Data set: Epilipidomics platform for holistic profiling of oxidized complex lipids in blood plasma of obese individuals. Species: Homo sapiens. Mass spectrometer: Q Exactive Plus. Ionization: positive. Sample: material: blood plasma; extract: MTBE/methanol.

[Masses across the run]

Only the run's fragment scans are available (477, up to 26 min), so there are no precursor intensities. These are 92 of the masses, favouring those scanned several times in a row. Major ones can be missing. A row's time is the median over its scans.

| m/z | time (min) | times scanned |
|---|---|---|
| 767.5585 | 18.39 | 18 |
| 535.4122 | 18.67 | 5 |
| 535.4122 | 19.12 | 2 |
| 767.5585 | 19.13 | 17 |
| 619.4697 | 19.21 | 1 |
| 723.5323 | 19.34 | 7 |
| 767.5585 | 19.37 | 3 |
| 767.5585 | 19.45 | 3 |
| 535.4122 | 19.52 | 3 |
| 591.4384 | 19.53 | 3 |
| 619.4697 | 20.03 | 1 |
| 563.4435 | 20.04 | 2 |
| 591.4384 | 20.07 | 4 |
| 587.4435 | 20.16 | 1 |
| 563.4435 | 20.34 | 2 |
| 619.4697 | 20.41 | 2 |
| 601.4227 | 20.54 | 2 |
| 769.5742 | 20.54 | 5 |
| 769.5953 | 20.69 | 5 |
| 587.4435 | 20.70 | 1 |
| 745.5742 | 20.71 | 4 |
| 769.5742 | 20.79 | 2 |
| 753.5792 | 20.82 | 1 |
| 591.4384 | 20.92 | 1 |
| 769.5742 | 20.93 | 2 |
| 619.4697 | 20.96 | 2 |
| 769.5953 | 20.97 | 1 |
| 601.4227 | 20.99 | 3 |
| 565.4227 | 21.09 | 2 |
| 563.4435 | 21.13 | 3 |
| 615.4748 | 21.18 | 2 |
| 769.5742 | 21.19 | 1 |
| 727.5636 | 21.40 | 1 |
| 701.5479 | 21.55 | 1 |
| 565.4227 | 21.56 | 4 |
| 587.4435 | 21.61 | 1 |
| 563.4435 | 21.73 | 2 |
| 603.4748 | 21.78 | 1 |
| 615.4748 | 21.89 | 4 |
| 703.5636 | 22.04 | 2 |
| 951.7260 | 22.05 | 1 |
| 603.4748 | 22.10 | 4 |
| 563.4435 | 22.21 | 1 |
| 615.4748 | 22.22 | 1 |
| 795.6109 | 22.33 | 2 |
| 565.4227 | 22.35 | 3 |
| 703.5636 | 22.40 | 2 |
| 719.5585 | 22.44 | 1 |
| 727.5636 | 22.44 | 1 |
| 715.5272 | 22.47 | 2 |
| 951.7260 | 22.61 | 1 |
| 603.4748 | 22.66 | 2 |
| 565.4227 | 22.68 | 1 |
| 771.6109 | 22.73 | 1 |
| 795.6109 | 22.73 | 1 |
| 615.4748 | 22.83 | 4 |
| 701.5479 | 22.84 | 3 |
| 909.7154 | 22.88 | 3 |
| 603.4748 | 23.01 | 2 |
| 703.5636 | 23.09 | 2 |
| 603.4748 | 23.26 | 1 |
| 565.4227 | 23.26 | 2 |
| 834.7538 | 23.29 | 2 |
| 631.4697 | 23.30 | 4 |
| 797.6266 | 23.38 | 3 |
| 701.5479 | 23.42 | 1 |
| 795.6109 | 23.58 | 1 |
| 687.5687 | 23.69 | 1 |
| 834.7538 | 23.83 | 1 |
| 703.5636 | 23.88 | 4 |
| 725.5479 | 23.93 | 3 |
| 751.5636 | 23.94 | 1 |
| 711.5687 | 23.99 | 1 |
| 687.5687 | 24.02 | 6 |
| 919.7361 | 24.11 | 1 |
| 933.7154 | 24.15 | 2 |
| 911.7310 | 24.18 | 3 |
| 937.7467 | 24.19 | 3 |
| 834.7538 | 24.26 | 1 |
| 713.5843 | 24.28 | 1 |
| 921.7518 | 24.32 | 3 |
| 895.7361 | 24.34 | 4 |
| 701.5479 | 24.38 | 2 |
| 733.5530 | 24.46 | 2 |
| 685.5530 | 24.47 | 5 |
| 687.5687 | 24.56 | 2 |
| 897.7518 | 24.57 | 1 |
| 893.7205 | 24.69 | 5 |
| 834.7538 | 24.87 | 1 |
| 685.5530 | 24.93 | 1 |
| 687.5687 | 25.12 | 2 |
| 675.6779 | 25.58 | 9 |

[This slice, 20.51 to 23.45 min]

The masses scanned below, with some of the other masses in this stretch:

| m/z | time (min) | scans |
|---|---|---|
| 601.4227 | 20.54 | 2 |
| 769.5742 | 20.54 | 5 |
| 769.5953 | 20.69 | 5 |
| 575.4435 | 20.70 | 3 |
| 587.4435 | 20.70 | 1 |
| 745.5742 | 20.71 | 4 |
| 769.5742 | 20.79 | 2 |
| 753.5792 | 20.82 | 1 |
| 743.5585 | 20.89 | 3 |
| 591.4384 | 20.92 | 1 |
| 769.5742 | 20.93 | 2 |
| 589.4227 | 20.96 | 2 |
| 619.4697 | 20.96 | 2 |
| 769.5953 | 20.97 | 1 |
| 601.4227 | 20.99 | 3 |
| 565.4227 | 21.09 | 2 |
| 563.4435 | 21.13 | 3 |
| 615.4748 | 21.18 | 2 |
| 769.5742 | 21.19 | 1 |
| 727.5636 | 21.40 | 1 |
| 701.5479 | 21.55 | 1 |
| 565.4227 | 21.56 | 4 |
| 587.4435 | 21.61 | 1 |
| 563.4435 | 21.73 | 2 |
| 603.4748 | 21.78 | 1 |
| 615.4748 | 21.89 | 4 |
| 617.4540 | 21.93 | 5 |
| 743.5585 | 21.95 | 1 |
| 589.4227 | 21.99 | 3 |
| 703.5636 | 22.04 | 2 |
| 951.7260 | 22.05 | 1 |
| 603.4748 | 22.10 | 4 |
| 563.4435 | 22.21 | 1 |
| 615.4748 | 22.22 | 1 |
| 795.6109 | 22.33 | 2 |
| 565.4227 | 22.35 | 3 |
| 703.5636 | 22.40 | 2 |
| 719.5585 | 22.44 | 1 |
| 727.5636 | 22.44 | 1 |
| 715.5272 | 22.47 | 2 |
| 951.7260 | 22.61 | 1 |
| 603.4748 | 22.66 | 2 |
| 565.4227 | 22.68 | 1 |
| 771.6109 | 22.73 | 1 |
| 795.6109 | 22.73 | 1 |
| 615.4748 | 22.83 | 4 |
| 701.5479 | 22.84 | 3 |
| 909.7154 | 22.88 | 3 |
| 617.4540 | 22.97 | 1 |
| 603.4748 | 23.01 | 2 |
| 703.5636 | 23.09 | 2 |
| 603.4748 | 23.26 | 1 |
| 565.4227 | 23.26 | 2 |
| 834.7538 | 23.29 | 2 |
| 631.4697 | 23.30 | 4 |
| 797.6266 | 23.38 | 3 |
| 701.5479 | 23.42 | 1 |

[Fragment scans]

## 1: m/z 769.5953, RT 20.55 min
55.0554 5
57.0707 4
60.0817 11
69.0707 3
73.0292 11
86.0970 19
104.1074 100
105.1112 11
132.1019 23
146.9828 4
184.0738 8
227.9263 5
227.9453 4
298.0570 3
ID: By mass alone: 104.1074 C5H14NO+, 86.0970 C5H12N+. No confident formula. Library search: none.

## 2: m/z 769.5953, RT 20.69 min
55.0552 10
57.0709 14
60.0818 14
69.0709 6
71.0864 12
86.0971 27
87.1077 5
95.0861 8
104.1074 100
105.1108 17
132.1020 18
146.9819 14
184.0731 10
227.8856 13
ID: By mass alone: 132.1020 C6H14NO2+, 104.1074 C5H14NO+, 95.0861 C7H11+, 86.0971 C5H12N+. No confident formula. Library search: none.

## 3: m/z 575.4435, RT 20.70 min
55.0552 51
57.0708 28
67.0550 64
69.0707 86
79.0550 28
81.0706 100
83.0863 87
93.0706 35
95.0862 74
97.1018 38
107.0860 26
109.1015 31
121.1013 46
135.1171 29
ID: By mass alone: 135.1171 C10H15+, 121.1013 C9H13+, 109.1015 C8H13+, 107.0860 C8H11+, 97.1018 C7H13+, 95.0862 C7H11+, 93.0706 C7H9+, 83.0863 C6H11+, 81.0706 C6H9+, 79.0550 C6H7+. No confident formula. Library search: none.

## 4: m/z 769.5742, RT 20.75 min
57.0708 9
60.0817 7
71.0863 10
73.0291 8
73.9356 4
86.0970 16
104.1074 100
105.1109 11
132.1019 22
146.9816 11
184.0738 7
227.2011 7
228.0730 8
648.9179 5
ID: By mass alone: 104.1074 C5H14NO+, 86.0970 C5H12N+, 73.0291 C3H5O2+, 71.0863 C5H11+. No confident formula. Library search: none.

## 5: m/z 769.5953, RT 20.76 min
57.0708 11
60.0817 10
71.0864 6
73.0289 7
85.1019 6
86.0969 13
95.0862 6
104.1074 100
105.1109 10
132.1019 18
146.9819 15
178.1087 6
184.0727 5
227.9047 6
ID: By mass alone: 104.1074 C5H14NO+, 95.0862 C7H11+, 86.0969 C5H12N+, 85.1019 C6H13+, 73.0289 C3H5O2+. No confident formula. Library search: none.

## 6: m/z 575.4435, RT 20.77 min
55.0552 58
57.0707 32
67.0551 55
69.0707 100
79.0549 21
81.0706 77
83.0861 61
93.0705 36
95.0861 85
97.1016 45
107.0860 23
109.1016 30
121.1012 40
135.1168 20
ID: By mass alone: 121.1012 C9H13+, 109.1016 C8H13+, 107.0860 C8H11+, 97.1016 C7H13+, 95.0861 C7H11+, 93.0705 C7H9+, 83.0861 C6H11+, 81.0706 C6H9+, 79.0549 C6H7+. No confident formula. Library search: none.

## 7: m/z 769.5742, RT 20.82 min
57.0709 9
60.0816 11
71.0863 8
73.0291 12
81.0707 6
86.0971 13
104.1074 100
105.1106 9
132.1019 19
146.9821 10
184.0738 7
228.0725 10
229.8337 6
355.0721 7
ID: By mass alone: 104.1074 C5H14NO+, 86.0971 C5H12N+, 73.0291 C3H5O2+. No confident formula. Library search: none.

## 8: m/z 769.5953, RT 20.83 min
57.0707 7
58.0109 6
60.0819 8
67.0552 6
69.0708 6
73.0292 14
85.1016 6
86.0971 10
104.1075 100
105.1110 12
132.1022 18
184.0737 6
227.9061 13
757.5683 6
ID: By mass alone: 132.1022 C6H14NO2+, 104.1075 C5H14NO+, 86.0971 C5H12N+, 85.1016 C6H13+. No confident formula. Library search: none.

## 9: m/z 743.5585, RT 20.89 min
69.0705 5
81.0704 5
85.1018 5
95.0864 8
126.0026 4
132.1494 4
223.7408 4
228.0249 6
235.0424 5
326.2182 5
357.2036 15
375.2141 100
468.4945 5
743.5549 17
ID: By mass alone: 95.0864 C7H11+, 69.0705 C5H9+. No confident formula. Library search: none.

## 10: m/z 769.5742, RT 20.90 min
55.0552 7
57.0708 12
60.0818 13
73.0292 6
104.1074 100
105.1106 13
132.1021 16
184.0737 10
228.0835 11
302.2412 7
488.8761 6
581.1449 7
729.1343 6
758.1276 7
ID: By mass alone: 132.1021 C6H14NO2+, 104.1074 C5H14NO+, 73.0292 C3H5O2+. No confident formula. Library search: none.

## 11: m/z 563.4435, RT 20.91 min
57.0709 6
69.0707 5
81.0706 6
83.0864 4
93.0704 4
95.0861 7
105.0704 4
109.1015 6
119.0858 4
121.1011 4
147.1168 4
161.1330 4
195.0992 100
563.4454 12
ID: Tentative composition C36H60NaO3+. (p = 0.61). Class: Steroids and steroid derivatives.
Peaks:
- 57.0709 C4H9+
- 69.0707 C5H9+
- 81.0706 C6H9+
- 95.0861 C7H11+
- 105.0704 C8H9+
- 109.1015 C8H13+
- 195.0992 C9H16NaO3+
- 563.4454 precursor
Chance of each structure for C36H60O3 [M+Na]+:
- CC(C)CCCC(C)C1CCC2C3CC=C4CC(OC(=O)CCCCCCCC=O)CCC4(C)C3CCC12C, p=0.34
- CC(=O)CCCCCCC(=O)OC1CCC2(C)C(=CCC3C2CCC2(C)C(C(C)CCCC(C)C)CCC32)C1, p=0.07
- not listed, p=0.59

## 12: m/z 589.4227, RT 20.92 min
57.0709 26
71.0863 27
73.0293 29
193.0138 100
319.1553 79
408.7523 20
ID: Tentative composition C32H62O7P+. A better scan would help confirm this.

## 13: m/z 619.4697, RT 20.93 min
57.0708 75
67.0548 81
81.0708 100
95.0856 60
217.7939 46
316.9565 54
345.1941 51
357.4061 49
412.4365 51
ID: A weak lead: PA O-31:1, C34H67O7P, [M+H]+. A better scan would help confirm this. (p = 0.69).
Peaks:
- 57.0708 C4H9+
- 67.0548 C5H7+
- 81.0708 C6H9+
- 95.0856 C7H11+

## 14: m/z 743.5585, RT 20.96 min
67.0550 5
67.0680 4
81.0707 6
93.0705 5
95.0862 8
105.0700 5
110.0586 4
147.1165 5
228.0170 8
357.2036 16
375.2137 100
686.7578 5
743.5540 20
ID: By mass alone: 105.0700 C8H9+, 95.0862 C7H11+, 93.0705 C7H9+, 81.0707 C6H9+. No confident formula. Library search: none.

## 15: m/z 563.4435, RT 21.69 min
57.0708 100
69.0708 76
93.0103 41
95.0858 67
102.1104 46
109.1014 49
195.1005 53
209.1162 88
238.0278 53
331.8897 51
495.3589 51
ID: Likely formula C36H60O3 ([M+Na]+, ion C36H60NaO3+). (p = 0.74). Class: Steroids and steroid derivatives. A better scan would help confirm this.
Peaks:
- 57.0708 C4H9+
- 69.0708 C5H9+
- 95.0858 C7H11+
- 109.1014 C8H13+
- 195.1005 C9H16NaO3+
- 209.1162 C10H18NaO3+
Chance of each structure for C36H60O3 [M+Na]+:
- CC(=O)CCCCCCC(=O)OC1CCC2(C)C(=CCC3C2CCC2(C)C(C(C)CCCC(C)C)CCC32)C1, p=0.12
- CC(C)CCCC(C)C1CCC2C3CC=C4CC(OC(=O)CCCCCCCC=O)CCC4(C)C3CCC12C, p=0.11
- not listed, p=0.77

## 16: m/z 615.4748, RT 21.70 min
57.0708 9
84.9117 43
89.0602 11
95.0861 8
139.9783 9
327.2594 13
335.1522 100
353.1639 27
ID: By mass alone: 95.0861 C7H11+, 89.0602 C4H9O2+. No confident formula. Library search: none.

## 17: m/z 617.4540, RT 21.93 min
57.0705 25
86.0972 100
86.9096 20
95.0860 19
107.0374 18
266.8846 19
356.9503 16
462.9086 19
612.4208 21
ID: By mass alone: 95.0860 C7H11+, 86.0972 C5H12N+, 57.0705 C4H9+. No confident formula. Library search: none.

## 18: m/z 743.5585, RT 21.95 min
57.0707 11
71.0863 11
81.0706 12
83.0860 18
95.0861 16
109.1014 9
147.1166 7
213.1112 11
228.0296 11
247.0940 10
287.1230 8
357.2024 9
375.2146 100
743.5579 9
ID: By mass alone: 109.1014 C8H13+, 95.0861 C7H11+, 83.0860 C6H11+, 81.0706 C6H9+. No confident formula. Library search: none.

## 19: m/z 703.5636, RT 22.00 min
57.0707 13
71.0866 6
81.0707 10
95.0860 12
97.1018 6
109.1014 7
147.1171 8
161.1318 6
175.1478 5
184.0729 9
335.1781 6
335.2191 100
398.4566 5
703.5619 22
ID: Tentative composition C45H76NaO4+.

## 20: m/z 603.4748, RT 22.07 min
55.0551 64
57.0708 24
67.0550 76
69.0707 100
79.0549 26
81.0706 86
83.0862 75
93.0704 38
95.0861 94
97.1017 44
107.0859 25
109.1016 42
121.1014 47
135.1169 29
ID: By mass alone: 121.1014 C9H13+, 109.1016 C8H13+, 107.0859 C8H11+, 97.1017 C7H13+, 95.0861 C7H11+, 93.0704 C7H9+, 83.0862 C6H11+, 81.0706 C6H9+, 79.0549 C6H7+. No confident formula. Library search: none.

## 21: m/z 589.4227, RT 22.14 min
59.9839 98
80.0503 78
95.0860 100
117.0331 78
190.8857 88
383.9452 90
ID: A weak lead: PA 29:0, C32H63O8P, [M+H-H2O]+. A better scan would help confirm this. (p = 0.68).
Peaks:
- 95.0860 C7H11+
- 117.0331 C8H5O+

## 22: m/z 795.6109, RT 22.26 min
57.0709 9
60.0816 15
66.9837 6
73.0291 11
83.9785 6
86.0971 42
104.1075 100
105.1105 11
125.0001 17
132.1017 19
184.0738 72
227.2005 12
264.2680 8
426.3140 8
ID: By mass alone: 104.1075 C5H14NO+, 86.0971 C5H12N+, 73.0291 C3H5O2+. No confident formula. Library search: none.

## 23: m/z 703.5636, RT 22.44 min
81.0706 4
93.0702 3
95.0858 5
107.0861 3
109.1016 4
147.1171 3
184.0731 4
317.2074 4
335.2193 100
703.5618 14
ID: Tentative composition C45H76NaO4+.

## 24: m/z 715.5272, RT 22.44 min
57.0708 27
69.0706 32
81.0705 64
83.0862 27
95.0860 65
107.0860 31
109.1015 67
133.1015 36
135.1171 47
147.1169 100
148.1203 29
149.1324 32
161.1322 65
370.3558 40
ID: By mass alone: 135.1171 C10H15+, 133.1015 C10H13+, 109.1015 C8H13+, 107.0860 C8H11+, 95.0860 C7H11+, 83.0862 C6H11+, 81.0705 C6H9+, 69.0706 C5H9+. No confident formula. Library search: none.

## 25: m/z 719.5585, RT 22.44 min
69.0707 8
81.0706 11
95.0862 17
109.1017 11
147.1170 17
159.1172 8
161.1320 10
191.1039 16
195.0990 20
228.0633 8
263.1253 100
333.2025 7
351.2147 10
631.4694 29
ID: Tentative composition C45H76NaO5+.

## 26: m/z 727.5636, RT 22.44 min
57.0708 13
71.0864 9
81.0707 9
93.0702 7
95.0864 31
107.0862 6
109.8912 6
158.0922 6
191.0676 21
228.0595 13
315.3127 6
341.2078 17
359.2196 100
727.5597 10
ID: Tentative composition C47H76NaO4+.

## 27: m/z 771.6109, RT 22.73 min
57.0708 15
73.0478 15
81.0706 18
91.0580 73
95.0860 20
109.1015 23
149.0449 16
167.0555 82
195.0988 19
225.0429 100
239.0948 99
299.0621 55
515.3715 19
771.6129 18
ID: Likely siloxane background ion. (p = 0.95)

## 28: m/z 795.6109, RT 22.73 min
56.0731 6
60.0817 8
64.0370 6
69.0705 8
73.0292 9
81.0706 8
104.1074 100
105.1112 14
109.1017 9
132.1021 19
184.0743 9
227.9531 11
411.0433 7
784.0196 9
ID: By mass alone: 132.1021 C6H14NO2+, 109.1017 C8H13+, 104.1074 C5H14NO+, 81.0706 C6H9+, 69.0705 C5H9+. No confident formula. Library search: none.

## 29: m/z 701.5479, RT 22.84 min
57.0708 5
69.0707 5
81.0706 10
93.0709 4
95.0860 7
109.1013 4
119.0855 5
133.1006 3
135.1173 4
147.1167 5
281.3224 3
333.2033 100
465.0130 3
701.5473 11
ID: Tentative composition C45H74NaO4+.

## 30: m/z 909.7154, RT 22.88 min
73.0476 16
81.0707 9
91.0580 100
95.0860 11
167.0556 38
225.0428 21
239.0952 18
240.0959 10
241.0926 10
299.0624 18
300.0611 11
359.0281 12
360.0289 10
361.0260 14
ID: Tentative composition C55H98NaO8+. This spectrum alone may not be enough to confirm it. Much of the strong signal is not assigned to this ion.

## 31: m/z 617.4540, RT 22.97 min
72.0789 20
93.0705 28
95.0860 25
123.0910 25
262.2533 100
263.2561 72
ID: Tentative composition C34H66O7P+. A better scan would help confirm this. Much of the strong signal is not assigned to this ion.

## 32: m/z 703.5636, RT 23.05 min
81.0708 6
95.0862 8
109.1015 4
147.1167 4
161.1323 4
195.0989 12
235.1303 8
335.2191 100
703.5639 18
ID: Tentative composition C45H76NaO4+.

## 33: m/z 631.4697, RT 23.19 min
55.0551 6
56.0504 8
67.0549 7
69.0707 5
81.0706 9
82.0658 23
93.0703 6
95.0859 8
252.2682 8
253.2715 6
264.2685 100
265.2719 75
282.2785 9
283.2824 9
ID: By mass alone: 95.0859 C7H11+, 93.0703 C7H9+, 82.0658 C5H8N+, 81.0706 C6H9+, 67.0549 C5H7+. No confident formula. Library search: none.

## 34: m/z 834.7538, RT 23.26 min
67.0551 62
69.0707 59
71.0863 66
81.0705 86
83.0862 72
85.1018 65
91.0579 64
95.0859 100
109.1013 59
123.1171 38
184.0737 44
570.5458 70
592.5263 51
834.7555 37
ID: By mass alone: 123.1171 C9H15+, 109.1013 C8H13+, 95.0859 C7H11+, 85.1018 C6H13+, 83.0862 C6H11+, 81.0705 C6H9+. No confident formula. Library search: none.

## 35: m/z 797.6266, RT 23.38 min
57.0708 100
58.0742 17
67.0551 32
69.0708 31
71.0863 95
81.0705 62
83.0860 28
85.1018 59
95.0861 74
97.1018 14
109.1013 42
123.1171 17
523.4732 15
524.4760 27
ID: By mass alone: 123.1171 C9H15+, 109.1013 C8H13+, 97.1018 C7H13+, 95.0861 C7H11+, 85.1018 C6H13+, 83.0860 C6H11+, 81.0705 C6H9+. No confident formula. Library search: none.

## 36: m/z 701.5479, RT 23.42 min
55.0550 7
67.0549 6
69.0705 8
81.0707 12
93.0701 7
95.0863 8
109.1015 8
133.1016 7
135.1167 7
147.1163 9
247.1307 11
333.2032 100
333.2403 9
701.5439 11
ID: Tentative composition C45H74NaO4+.

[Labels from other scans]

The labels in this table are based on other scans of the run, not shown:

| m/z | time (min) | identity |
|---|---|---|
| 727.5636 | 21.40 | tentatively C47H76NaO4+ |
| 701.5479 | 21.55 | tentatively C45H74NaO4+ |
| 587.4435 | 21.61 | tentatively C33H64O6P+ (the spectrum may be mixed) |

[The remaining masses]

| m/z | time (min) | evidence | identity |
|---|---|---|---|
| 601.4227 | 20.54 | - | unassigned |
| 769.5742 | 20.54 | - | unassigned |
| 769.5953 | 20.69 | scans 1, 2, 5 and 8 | unassigned |
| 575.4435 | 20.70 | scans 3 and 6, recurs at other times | unassigned (perhaps background, or a peak's tail) |
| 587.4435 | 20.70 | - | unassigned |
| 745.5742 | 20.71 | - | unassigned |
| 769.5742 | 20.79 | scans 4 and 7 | unassigned |
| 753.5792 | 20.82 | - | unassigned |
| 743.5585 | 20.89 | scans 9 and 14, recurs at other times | unassigned (perhaps background, or a peak's tail) |
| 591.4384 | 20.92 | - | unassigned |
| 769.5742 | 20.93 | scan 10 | unassigned |
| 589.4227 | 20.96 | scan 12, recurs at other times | tentatively C32H62O7P+ (perhaps background, or a peak's tail) |
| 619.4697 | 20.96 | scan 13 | tentatively PA O-31:1, C34H67O7P [M+H]+ |
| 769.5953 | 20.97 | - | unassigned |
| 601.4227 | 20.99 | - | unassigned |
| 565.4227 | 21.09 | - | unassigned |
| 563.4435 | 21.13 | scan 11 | tentatively C36H60NaO3+ |
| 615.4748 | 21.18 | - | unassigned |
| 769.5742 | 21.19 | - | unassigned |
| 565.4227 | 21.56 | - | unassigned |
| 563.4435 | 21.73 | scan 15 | probably C36H60O3 [M+Na]+ |
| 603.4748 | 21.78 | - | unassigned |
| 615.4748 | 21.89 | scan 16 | unassigned |
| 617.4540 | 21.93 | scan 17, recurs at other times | unassigned (perhaps background, or a peak's tail) |
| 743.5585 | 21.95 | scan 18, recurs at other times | unassigned (perhaps background, or a peak's tail) |
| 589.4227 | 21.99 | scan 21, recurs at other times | tentatively PA 29:0, C32H63O8P [M+H-H2O]+ (perhaps background, or a peak's tail) |
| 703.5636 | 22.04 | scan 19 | tentatively C45H76NaO4+ |
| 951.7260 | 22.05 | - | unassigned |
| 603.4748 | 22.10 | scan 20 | unassigned |
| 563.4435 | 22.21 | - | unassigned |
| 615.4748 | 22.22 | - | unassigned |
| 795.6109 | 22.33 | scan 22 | unassigned |
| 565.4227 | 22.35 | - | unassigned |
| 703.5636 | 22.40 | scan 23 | tentatively C45H76NaO4+ |
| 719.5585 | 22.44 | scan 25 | tentatively C45H76NaO5+ |
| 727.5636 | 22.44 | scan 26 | tentatively C47H76NaO4+ |
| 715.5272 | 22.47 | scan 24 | unassigned |
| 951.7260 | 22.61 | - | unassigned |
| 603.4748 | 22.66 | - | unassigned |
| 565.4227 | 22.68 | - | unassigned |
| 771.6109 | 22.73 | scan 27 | probably a siloxane background ion |
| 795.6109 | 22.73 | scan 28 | unassigned |
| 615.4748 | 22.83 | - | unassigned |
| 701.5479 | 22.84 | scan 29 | tentatively C45H74NaO4+ |
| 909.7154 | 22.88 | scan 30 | tentatively C55H98NaO8+ (the spectrum may be mixed) |
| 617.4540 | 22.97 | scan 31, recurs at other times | tentatively C34H66O7P+ (the spectrum may be mixed) (perhaps background, or a peak's tail) |
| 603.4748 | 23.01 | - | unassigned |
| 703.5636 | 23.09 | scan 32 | tentatively C45H76NaO4+ |
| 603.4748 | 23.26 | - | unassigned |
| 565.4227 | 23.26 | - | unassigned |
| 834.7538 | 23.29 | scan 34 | unassigned |
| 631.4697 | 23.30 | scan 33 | unassigned |
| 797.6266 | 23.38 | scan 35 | unassigned |
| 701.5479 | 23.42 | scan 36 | tentatively C45H74NaO4+ |